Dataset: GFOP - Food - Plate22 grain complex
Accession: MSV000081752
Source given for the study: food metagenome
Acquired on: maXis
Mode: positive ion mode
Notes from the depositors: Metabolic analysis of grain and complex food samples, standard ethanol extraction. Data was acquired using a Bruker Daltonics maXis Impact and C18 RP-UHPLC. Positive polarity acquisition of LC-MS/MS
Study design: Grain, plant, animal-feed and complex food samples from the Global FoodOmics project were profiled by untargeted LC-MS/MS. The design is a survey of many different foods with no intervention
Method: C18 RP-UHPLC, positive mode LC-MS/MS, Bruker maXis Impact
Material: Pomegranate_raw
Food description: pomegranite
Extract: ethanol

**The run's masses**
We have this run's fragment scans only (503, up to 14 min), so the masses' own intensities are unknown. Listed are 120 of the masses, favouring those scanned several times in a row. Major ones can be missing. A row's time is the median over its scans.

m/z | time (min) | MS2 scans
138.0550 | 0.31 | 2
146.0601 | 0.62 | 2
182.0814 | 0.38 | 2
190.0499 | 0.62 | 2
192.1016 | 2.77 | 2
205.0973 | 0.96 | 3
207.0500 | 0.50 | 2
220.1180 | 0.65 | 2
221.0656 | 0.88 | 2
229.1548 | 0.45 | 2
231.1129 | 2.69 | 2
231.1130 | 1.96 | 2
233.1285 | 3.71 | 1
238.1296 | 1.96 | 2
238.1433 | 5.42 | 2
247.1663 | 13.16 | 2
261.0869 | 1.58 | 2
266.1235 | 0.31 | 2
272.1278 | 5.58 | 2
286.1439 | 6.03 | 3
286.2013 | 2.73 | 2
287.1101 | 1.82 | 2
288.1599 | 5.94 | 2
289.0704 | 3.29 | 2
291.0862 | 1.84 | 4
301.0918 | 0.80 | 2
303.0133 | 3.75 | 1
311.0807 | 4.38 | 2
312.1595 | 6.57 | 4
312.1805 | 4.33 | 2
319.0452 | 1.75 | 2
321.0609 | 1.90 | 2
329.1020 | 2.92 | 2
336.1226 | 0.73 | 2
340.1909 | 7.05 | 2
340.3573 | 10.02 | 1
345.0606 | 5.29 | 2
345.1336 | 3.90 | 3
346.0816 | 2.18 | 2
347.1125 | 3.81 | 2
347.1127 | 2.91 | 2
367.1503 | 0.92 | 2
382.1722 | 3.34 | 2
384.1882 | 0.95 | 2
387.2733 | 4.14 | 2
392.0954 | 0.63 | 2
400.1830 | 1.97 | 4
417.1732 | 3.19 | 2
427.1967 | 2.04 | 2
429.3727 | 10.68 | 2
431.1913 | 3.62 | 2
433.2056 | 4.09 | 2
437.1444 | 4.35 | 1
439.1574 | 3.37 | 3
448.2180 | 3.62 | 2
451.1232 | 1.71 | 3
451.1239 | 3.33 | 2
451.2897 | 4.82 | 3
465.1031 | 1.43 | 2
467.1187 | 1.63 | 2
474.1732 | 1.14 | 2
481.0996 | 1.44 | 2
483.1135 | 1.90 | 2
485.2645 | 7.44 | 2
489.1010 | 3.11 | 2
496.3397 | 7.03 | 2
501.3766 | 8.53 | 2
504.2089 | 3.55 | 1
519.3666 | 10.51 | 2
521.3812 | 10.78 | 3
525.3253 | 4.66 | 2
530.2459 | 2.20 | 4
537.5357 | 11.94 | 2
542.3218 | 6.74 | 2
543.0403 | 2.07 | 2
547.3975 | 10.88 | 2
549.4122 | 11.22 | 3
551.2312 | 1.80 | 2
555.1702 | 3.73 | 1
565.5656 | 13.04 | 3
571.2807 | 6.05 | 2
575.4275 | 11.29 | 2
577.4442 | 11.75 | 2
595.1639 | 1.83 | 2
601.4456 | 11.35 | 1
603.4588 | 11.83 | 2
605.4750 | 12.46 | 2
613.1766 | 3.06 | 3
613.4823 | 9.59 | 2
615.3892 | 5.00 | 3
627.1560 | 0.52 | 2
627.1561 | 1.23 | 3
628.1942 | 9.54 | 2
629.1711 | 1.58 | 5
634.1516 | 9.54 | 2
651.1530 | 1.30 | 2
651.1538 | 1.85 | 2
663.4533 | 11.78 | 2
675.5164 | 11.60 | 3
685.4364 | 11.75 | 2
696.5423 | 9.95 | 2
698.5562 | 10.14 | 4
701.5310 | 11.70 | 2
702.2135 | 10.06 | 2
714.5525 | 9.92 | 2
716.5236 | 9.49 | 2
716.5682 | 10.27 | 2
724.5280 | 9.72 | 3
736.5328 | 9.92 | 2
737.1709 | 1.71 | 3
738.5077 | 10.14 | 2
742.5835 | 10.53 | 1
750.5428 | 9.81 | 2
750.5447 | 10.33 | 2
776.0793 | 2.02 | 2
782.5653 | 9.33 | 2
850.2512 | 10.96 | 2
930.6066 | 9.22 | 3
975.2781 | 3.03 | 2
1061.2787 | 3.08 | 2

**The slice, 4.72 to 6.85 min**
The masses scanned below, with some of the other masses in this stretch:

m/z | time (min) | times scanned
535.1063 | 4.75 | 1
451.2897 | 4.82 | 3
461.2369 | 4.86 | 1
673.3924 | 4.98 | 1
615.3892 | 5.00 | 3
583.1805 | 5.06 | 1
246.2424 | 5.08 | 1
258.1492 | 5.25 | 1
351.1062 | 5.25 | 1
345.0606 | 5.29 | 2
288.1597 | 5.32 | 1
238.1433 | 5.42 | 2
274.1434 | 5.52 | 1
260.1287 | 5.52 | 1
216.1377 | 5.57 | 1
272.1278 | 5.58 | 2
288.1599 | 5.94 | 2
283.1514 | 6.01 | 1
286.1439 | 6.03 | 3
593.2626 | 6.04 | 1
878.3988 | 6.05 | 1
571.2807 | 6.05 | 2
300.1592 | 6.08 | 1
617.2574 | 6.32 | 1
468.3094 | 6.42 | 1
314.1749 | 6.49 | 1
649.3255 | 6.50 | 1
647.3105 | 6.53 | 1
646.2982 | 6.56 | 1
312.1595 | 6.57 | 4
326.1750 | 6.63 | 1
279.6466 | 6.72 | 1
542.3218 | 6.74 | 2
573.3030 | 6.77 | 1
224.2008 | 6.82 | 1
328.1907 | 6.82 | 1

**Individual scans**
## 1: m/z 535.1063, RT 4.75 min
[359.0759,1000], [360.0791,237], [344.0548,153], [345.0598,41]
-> Ion C24H23O14+, likely [M+H]+ of C24H22O14; structure open.
Structure candidates for C24H22O14 [M+H]+, most likely first:
COc1cc(-c2oc3cc4c(c(O)c3c(=O)c2OC)OCO4)ccc1OC1OC(C(=O)O)C(O)C(O)C1O, p=13%
other, p=87%
Annotated peaks:
359.0759 = C18H15O8+

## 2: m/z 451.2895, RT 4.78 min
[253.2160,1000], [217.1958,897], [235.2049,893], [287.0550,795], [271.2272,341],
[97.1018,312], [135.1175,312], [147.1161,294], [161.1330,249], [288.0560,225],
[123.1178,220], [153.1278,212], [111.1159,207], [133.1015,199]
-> Ion C22H43O9+, likely [M+H]+ of C22H42O9; structure open.
Annotated peaks:
97.1018 = C7H13+
111.1159 = C8H15+
123.1178 = C9H15+
133.1015 = C10H13+
135.1175 = C10H15+
147.1161 = C11H15+
153.1278 = C10H17O+
161.1330 = C12H17+
217.1958 = C16H25+
235.2049 = C16H27O+
253.2160 = C16H29O2+
271.2272 = C16H31O3+

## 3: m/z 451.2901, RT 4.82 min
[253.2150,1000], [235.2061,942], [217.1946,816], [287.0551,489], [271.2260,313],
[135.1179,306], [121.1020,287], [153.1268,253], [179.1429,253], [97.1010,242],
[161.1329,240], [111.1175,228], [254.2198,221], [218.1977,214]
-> Ion C22H43O9+, likely [M+H]+ of C22H42O9; structure open.
Annotated peaks:
97.1010 = C7H13+
111.1175 = C8H15+
121.1020 = C9H13+
135.1179 = C10H15+
153.1268 = C10H17O+
161.1329 = C12H17+
179.1429 = C12H19O+
217.1946 = C16H25+
235.2061 = C16H27O+
271.2260 = C16H31O3+

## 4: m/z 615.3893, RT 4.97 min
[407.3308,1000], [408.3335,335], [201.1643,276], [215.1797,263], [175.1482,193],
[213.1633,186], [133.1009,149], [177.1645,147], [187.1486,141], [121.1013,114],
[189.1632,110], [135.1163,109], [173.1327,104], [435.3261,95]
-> Composition C36H55O8+; not identified further.
Annotated peaks:
121.1013 = C9H13+
133.1009 = C10H13+
135.1163 = C10H15+
173.1327 = C13H17+
175.1482 = C13H19+
177.1645 = C13H21+
187.1486 = C14H19+
189.1632 = C14H21+
201.1643 = C15H21+
213.1633 = C16H21+
215.1797 = C16H23+
407.3308 = C29H43O+
435.3261 = C30H43O2+

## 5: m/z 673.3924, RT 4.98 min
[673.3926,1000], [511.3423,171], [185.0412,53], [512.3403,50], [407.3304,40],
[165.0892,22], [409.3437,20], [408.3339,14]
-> Ion C36H58NaO10+, likely [M+Na]+ of C36H58O10; structure open.
Structure candidates for C36H58O10 [M+Na]+, most likely first:
Pedunculoside, CC1CCC2(C(=O)OC3OC(CO)C(O)C(O)C3O)CCC3(C)C(=CCC4C5(C)CCC(O)C(C)(CO)C5CCC43C)C2C1(C)O, p=7%
CC1C(CO)CCC2(C(=O)OC3OC(CO)C(O)C(O)C3O)CCC3(C)C(=CCC4C5(C)CC(O)C(O)C(C)(C)C5CCC43C)C12, p=4%
Rosamultin, CC1CCC2(C(=O)OC3OC(CO)C(O)C(O)C3O)CCC3(C)C(=CCC4C5(C)CC(O)C(O)C(C)(C)C5CCC43C)C2C1(C)O, p=3%
other, p=86%
Annotated peaks:
165.0892 = C8H14NaO2+
409.3437 = C27H46NaO+
511.3423 = C32H47O5+
673.3926 = precursor

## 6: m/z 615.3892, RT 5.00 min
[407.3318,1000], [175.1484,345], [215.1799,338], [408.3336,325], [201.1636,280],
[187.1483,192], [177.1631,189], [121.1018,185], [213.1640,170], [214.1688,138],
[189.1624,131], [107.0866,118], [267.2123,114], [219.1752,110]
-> Composition C36H55O8+; not identified further.
Annotated peaks:
107.0866 = C8H11+
121.1018 = C9H13+
175.1484 = C13H19+
177.1631 = C13H21+
187.1483 = C14H19+
201.1636 = C15H21+
213.1640 = C16H21+
215.1799 = C16H23+
219.1752 = C15H23O+
407.3318 = C29H43O+

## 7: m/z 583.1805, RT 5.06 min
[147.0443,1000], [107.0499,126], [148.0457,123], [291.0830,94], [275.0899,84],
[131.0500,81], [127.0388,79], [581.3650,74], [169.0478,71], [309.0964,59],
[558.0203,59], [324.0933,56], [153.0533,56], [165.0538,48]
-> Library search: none. No confident formula. By mass alone: 127.0388 C6H7O3+, 107.0499 C7H7O+.

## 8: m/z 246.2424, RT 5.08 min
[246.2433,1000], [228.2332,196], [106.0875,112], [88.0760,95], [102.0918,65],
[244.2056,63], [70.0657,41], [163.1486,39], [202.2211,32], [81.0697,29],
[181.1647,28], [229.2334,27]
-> Composition C14H32NO2+; not identified further.
Annotated peaks:
81.0697 = C6H9+
228.2332 = C14H30NO+
246.2433 = precursor

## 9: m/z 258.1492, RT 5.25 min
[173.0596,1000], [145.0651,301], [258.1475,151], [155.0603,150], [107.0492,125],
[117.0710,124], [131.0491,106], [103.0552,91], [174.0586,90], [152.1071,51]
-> Composition C16H20NO2+; not identified further.
Annotated peaks:
103.0552 = C8H7+
107.0492 = C7H7O+
131.0491 = C9H7O+
145.0651 = C10H9O+
152.1071 = C9H14NO+
173.0596 = C11H9O2+
258.1475 = precursor

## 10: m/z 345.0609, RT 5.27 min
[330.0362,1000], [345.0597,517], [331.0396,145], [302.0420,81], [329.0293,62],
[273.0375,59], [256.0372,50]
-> Ion C17H13O8+, likely [M+H]+ of C17H12O8; structure open.
Annotated peaks:
329.0293 = C16H9O8+
330.0362 = C16H10O8+•
345.0597 = precursor

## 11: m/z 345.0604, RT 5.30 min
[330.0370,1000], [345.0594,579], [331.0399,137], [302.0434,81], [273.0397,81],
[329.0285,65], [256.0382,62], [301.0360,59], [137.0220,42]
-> Ion C17H13O8+, likely [M+H]+ of C17H12O8; structure open.
Structure candidates for C17H12O8 [M+H]+, most likely first:
5,3',4'-Trihydroxy-3-methoxy-6,7-methylenedioxyflavone, COc1c(-c2ccc(O)c(O)c2)oc2cc3c(c(O)c2c1=O)OCO3, p=48%
Wharangin, COc1c(-c2ccc(O)c(O)c2)oc2c3c(cc(O)c2c1=O)OCO3, p=6%
other, p=46%
Annotated peaks:
273.0397 = C14H9O6+
329.0285 = C16H9O8+
330.0370 = C16H10O8+•
345.0594 = precursor

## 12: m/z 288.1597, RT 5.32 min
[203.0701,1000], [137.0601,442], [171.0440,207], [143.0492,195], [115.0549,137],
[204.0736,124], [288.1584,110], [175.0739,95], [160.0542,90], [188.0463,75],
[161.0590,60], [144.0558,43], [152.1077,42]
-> Composition C17H22NO3+; not identified further. Class: Phenols.
Annotated peaks:
115.0549 = C9H7+
137.0601 = C8H9O2+
143.0492 = C10H7O+
152.1077 = C9H14NO+
161.0590 = C10H9O2+
171.0440 = C11H7O2+
203.0701 = C12H11O3+
288.1584 = precursor

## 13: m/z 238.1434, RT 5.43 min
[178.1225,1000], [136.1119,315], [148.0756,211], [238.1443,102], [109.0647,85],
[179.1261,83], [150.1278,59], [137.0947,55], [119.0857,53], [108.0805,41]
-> Ion C13H20NO3+, likely [M+H]+ of C13H19NO3; structure open.
Annotated peaks:
108.0805 = C7H10N+
109.0647 = C7H9O+
119.0857 = C9H11+
136.1119 = C9H14N+
148.0756 = C9H10NO+
150.1278 = C10H16N+
178.1225 = C11H16NO+
238.1443 = precursor

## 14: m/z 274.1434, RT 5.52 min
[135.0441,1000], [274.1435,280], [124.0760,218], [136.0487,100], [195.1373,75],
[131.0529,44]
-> [M+H]+ of C16H19NO3, probably Piperamide-C5:1, O=C(C=CCCc1ccc2c(c1)OCO2)N1CCCC1.
Structure candidates for C16H19NO3 [M+H]+, most likely first:
Piperamide-C5:1, O=C(C=CCCc1ccc2c(c1)OCO2)N1CCCC1, p=71%
other, p=29%
Annotated peaks:
124.0760 = C7H10NO+ (piece *C=CC(=O)N1CCCC1)
135.0441 = C8H7O2+ methylenedioxybenzyl or methoxybenzoyl
274.1435 = precursor

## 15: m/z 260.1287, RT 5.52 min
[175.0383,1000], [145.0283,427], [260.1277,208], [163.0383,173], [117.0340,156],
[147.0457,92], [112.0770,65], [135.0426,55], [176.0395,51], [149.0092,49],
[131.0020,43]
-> [M+H]+, C15H17NO3, O=C(C=Cc1ccc2c(c1)OCO2)N1CCCCC1, Ilepcimide [level 2].
Annotated peaks:
117.0340 = C8H5O+
145.0283 = C9H5O2+
163.0383 = C9H7O3+ caffeoyl acylium
175.0383 = C10H7O3+ (piece *C(=O)C=Cc1ccc2c(c1)OCO2)
260.1277 = precursor

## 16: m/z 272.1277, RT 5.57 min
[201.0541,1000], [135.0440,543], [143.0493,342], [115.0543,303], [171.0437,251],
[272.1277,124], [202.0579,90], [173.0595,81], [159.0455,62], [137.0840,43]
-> Level 2: Piperyline | C16H17NO3 | [M+H]+ | O1COc2cc(C=CC=CC(=O)N3CCCC3)ccc21.
Annotated peaks:
115.0543 = C9H7+
135.0440 = C8H7O2+
143.0493 = C10H7O+
171.0437 = C11H7O2+
173.0595 = C11H9O2+ (piece *C=CC=Cc1ccc2c(c1)OCO2)
201.0541 = C12H9O3+ (piece *C(=O)C=CC=Cc1ccc2c(c1)OCO2)
272.1277 = precursor

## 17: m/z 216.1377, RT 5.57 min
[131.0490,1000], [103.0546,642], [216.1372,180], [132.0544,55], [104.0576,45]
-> Composition C14H18NO+; not identified further.
Annotated peaks:
103.0546 = C8H7+
131.0490 = C9H7O+
216.1372 = precursor

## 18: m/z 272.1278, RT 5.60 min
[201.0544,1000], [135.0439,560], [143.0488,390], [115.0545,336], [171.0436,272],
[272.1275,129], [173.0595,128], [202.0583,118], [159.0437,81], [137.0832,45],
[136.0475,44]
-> C16H17NO3, seen as [M+H]+. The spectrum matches Piperyline, C1CCCN1C(=O)C=CC=Cc1ccc2c(c1)OCO2 (MSI level 2).
Annotated peaks:
115.0545 = C9H7+
135.0439 = C8H7O2+
143.0488 = C10H7O+
159.0437 = C10H7O2+
171.0436 = C11H7O2+
173.0595 = C11H9O2+ (piece *C=CC=Cc1ccc2c(c1)OCO2)
201.0544 = C12H9O3+ (piece *C(=O)C=CC=Cc1ccc2c(c1)OCO2)
272.1275 = precursor

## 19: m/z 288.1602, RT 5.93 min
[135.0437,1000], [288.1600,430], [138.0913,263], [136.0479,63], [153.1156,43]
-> Putatively Piperanine (C17H21NO3, [M+H]+): O=C(C=CCCc1ccc2c(c1)OCO2)N1CCCCC1.
Annotated peaks:
135.0437 = C8H7O2+ methylenedioxybenzyl or methoxybenzoyl
138.0913 = C8H12NO+ (piece *C=CC(=O)N1CCCCC1)
288.1600 = precursor

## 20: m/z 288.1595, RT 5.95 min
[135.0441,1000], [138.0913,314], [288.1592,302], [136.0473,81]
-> [M+H]+, C17H21NO3, O=C(C=CCCc1ccc2c(c1)OCO2)N1CCCCC1, Piperanine [level 2].
Annotated peaks:
135.0441 = C8H7O2+ methylenedioxybenzyl or methoxybenzoyl
138.0913 = C8H12NO+ (piece *C=CC(=O)N1CCCCC1)
288.1592 = precursor

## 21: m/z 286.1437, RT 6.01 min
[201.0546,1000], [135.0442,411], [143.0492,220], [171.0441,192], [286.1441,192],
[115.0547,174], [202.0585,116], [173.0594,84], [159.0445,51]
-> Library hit: Piperine; C17H19NO3; [M+H]+; c1cc2c(cc1C=CC=CC(=O)N1CCCCC1)OCO2.
Annotated peaks:
115.0547 = C9H7+
135.0442 = C8H7O2+
143.0492 = C10H7O+
159.0445 = C10H7O2+
171.0441 = C11H7O2+
173.0594 = C11H9O2+ (piece *C=CC=Cc1ccc2c(c1)OCO2)
201.0546 = C12H9O3+ (piece *C(=O)C=CC=Cc1ccc2c(c1)OCO2)
286.1441 = precursor

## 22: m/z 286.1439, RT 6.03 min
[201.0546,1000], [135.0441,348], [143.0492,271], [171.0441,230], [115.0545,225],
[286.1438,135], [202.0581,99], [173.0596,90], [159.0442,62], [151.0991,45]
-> Neutral formula C17H19NO3 ([M+H]+); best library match Piperine, SMILES O=C(C=CC=Cc1ccc2c(c1)OCO2)N1CCCCC1.
Annotated peaks:
115.0545 = C9H7+
135.0441 = C8H7O2+
143.0492 = C10H7O+
159.0442 = C10H7O2+
171.0441 = C11H7O2+
173.0596 = C11H9O2+ (piece *C=CC=Cc1ccc2c(c1)OCO2)
201.0546 = C12H9O3+ (piece *C(=O)C=CC=Cc1ccc2c(c1)OCO2)
286.1438 = precursor

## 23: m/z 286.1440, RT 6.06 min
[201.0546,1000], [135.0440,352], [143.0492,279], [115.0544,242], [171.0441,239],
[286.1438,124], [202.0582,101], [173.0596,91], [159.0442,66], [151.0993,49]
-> Neutral formula C17H19NO3 ([M+H]+); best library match Piperine, SMILES O=C(C=CC=Cc1ccc2c(c1)OCO2)N1CCCCC1.
Annotated peaks:
115.0544 = C9H7+
135.0440 = C8H7O2+
143.0492 = C10H7O+
159.0442 = C10H7O2+
171.0441 = C11H7O2+
173.0596 = C11H9O2+ (piece *C=CC=Cc1ccc2c(c1)OCO2)
201.0546 = C12H9O3+ (piece *C(=O)C=CC=Cc1ccc2c(c1)OCO2)
286.1438 = precursor

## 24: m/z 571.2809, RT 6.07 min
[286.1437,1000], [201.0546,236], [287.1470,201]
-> Elutes with scan 21, and the two masses fit one molecule, C17H19NO3, as [M+H]+ there and [2M+H]+ here. So this ion is probably C34H39N2O6+.
Annotated peaks:
201.0546 = C12H9O3+
286.1437 = C17H20NO3+

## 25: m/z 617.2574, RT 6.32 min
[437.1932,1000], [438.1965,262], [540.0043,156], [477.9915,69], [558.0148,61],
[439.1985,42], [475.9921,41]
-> Ion C30H42NaO12+, likely [M+Na]+ of C30H42O12; structure open.
Annotated peaks:
437.1932 = C24H30NaO6+

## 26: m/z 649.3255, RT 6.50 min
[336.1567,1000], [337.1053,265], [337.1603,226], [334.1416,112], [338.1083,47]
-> Best ion formula, uncertain: C38H46N2NaO6+.
Annotated peaks:
334.1416 = C19H21NNaO3+
336.1567 = C19H23NNaO3+
337.1053 = C18H18NaO5+

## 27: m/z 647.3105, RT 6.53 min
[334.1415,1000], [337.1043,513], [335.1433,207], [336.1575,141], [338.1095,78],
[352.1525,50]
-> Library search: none. Tentative formulas, best first: C31H51O12S+, score 0.20.

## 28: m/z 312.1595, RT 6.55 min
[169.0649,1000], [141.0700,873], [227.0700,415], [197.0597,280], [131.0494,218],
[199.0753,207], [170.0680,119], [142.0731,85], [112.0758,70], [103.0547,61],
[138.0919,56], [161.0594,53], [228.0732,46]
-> Composition C19H22NO3+; not identified further. Class: Benzodioxoles.
Annotated peaks:
103.0547 = C8H7+
112.0758 = C6H10NO+
131.0494 = C9H7O+
138.0919 = C8H12NO+
141.0700 = C11H9+
161.0594 = C10H9O2+
169.0649 = C12H9O+
197.0597 = C13H9O2+
199.0753 = C13H11O2+
227.0700 = C14H11O3+

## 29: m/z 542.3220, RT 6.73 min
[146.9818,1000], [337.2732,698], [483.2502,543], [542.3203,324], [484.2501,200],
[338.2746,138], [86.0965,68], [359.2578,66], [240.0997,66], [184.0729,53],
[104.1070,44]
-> Ion C26H50NNaO7P+, likely [M+Na]+ of C26H50NO7P; structure open.
Annotated peaks:
86.0965 = C5H12N+
104.1070 = C5H14NO+
146.9818 = C2H5NaO4P+
337.2732 = C21H37O3+
359.2578 = C23H35O3+
483.2502 = C23H41NaO7P+

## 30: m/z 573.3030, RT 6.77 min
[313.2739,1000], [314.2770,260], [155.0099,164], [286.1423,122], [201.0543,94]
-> Likely the lipid LPI 16:0 (C25H49O12P, [M+H]+).
Annotated peaks:
155.0099 = C3H8O5P+
201.0543 = C12H9O3+
286.1423 = C14H22O6+•
313.2739 = C19H37O3+

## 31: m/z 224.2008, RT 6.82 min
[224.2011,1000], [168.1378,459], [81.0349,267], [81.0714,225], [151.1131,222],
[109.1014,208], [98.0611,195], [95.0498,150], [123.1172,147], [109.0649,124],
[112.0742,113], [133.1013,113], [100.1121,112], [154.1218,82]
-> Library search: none. No confident formula. Precursor loses C4H8 to 168.1378. By mass alone: 123.1172 C9H15+, 109.1014 C8H13+, 109.0649 C7H9O+, 100.1121 C6H14N+, 95.0498 C6H7O+.

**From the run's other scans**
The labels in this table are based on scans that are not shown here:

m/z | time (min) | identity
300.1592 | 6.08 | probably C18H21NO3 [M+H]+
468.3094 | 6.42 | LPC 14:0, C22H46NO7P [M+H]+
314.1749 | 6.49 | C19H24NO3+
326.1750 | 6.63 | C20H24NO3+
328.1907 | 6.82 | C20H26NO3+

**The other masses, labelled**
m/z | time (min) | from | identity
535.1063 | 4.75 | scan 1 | probably C24H22O14 [M+H]+
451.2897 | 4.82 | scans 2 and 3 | probably C22H42O9 [M+H]+
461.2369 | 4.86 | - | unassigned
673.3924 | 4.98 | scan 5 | probably C36H58O10 [M+Na]+
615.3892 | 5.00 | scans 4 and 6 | C36H55O8+
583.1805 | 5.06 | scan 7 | unassigned
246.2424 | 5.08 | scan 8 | C14H32NO2+
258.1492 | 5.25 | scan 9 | C16H20NO2+
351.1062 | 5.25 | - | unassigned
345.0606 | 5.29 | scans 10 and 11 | probably C17H12O8 [M+H]+
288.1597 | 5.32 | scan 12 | C17H22NO3+
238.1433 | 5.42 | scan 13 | probably C13H19NO3 [M+H]+
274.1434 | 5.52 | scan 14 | likely Piperamide-C5:1, C16H19NO3 [M+H]+
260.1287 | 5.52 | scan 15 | putatively Ilepcimide, C15H17NO3 [M+H]+
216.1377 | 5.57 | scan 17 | C14H18NO+
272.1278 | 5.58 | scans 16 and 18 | putatively Piperyline, C16H17NO3 [M+H]+
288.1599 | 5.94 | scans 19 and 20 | putatively Piperanine, C17H21NO3 [M+H]+
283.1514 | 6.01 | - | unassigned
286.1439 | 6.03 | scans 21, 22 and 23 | putatively Piperine, C17H19NO3 [M+H]+
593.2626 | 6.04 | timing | probably [2M+Na]+ of the molecule that gives 286.1439 (putatively Piperine)
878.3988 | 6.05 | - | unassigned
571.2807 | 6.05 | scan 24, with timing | probably [2M+H]+ of the molecule that gives 286.1439 (putatively Piperine)
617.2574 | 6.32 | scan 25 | probably C30H42O12 [M+Na]+
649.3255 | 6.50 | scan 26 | tentatively C38H46N2NaO6+
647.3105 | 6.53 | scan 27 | unassigned
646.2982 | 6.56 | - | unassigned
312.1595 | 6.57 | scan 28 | C19H22NO3+
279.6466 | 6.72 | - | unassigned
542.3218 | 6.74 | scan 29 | probably C26H50NO7P [M+Na]+
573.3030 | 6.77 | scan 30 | likely LPI 16:0, C25H49O12P [M+H]+
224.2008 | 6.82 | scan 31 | unassigned

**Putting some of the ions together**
- At 6.03 min, 3 masses probably come from one molecule, putatively Piperine (C17H19NO3): 286.1439 [M+H]+, 571.2807 [2M+H]+ and 593.2626 [2M+Na]+.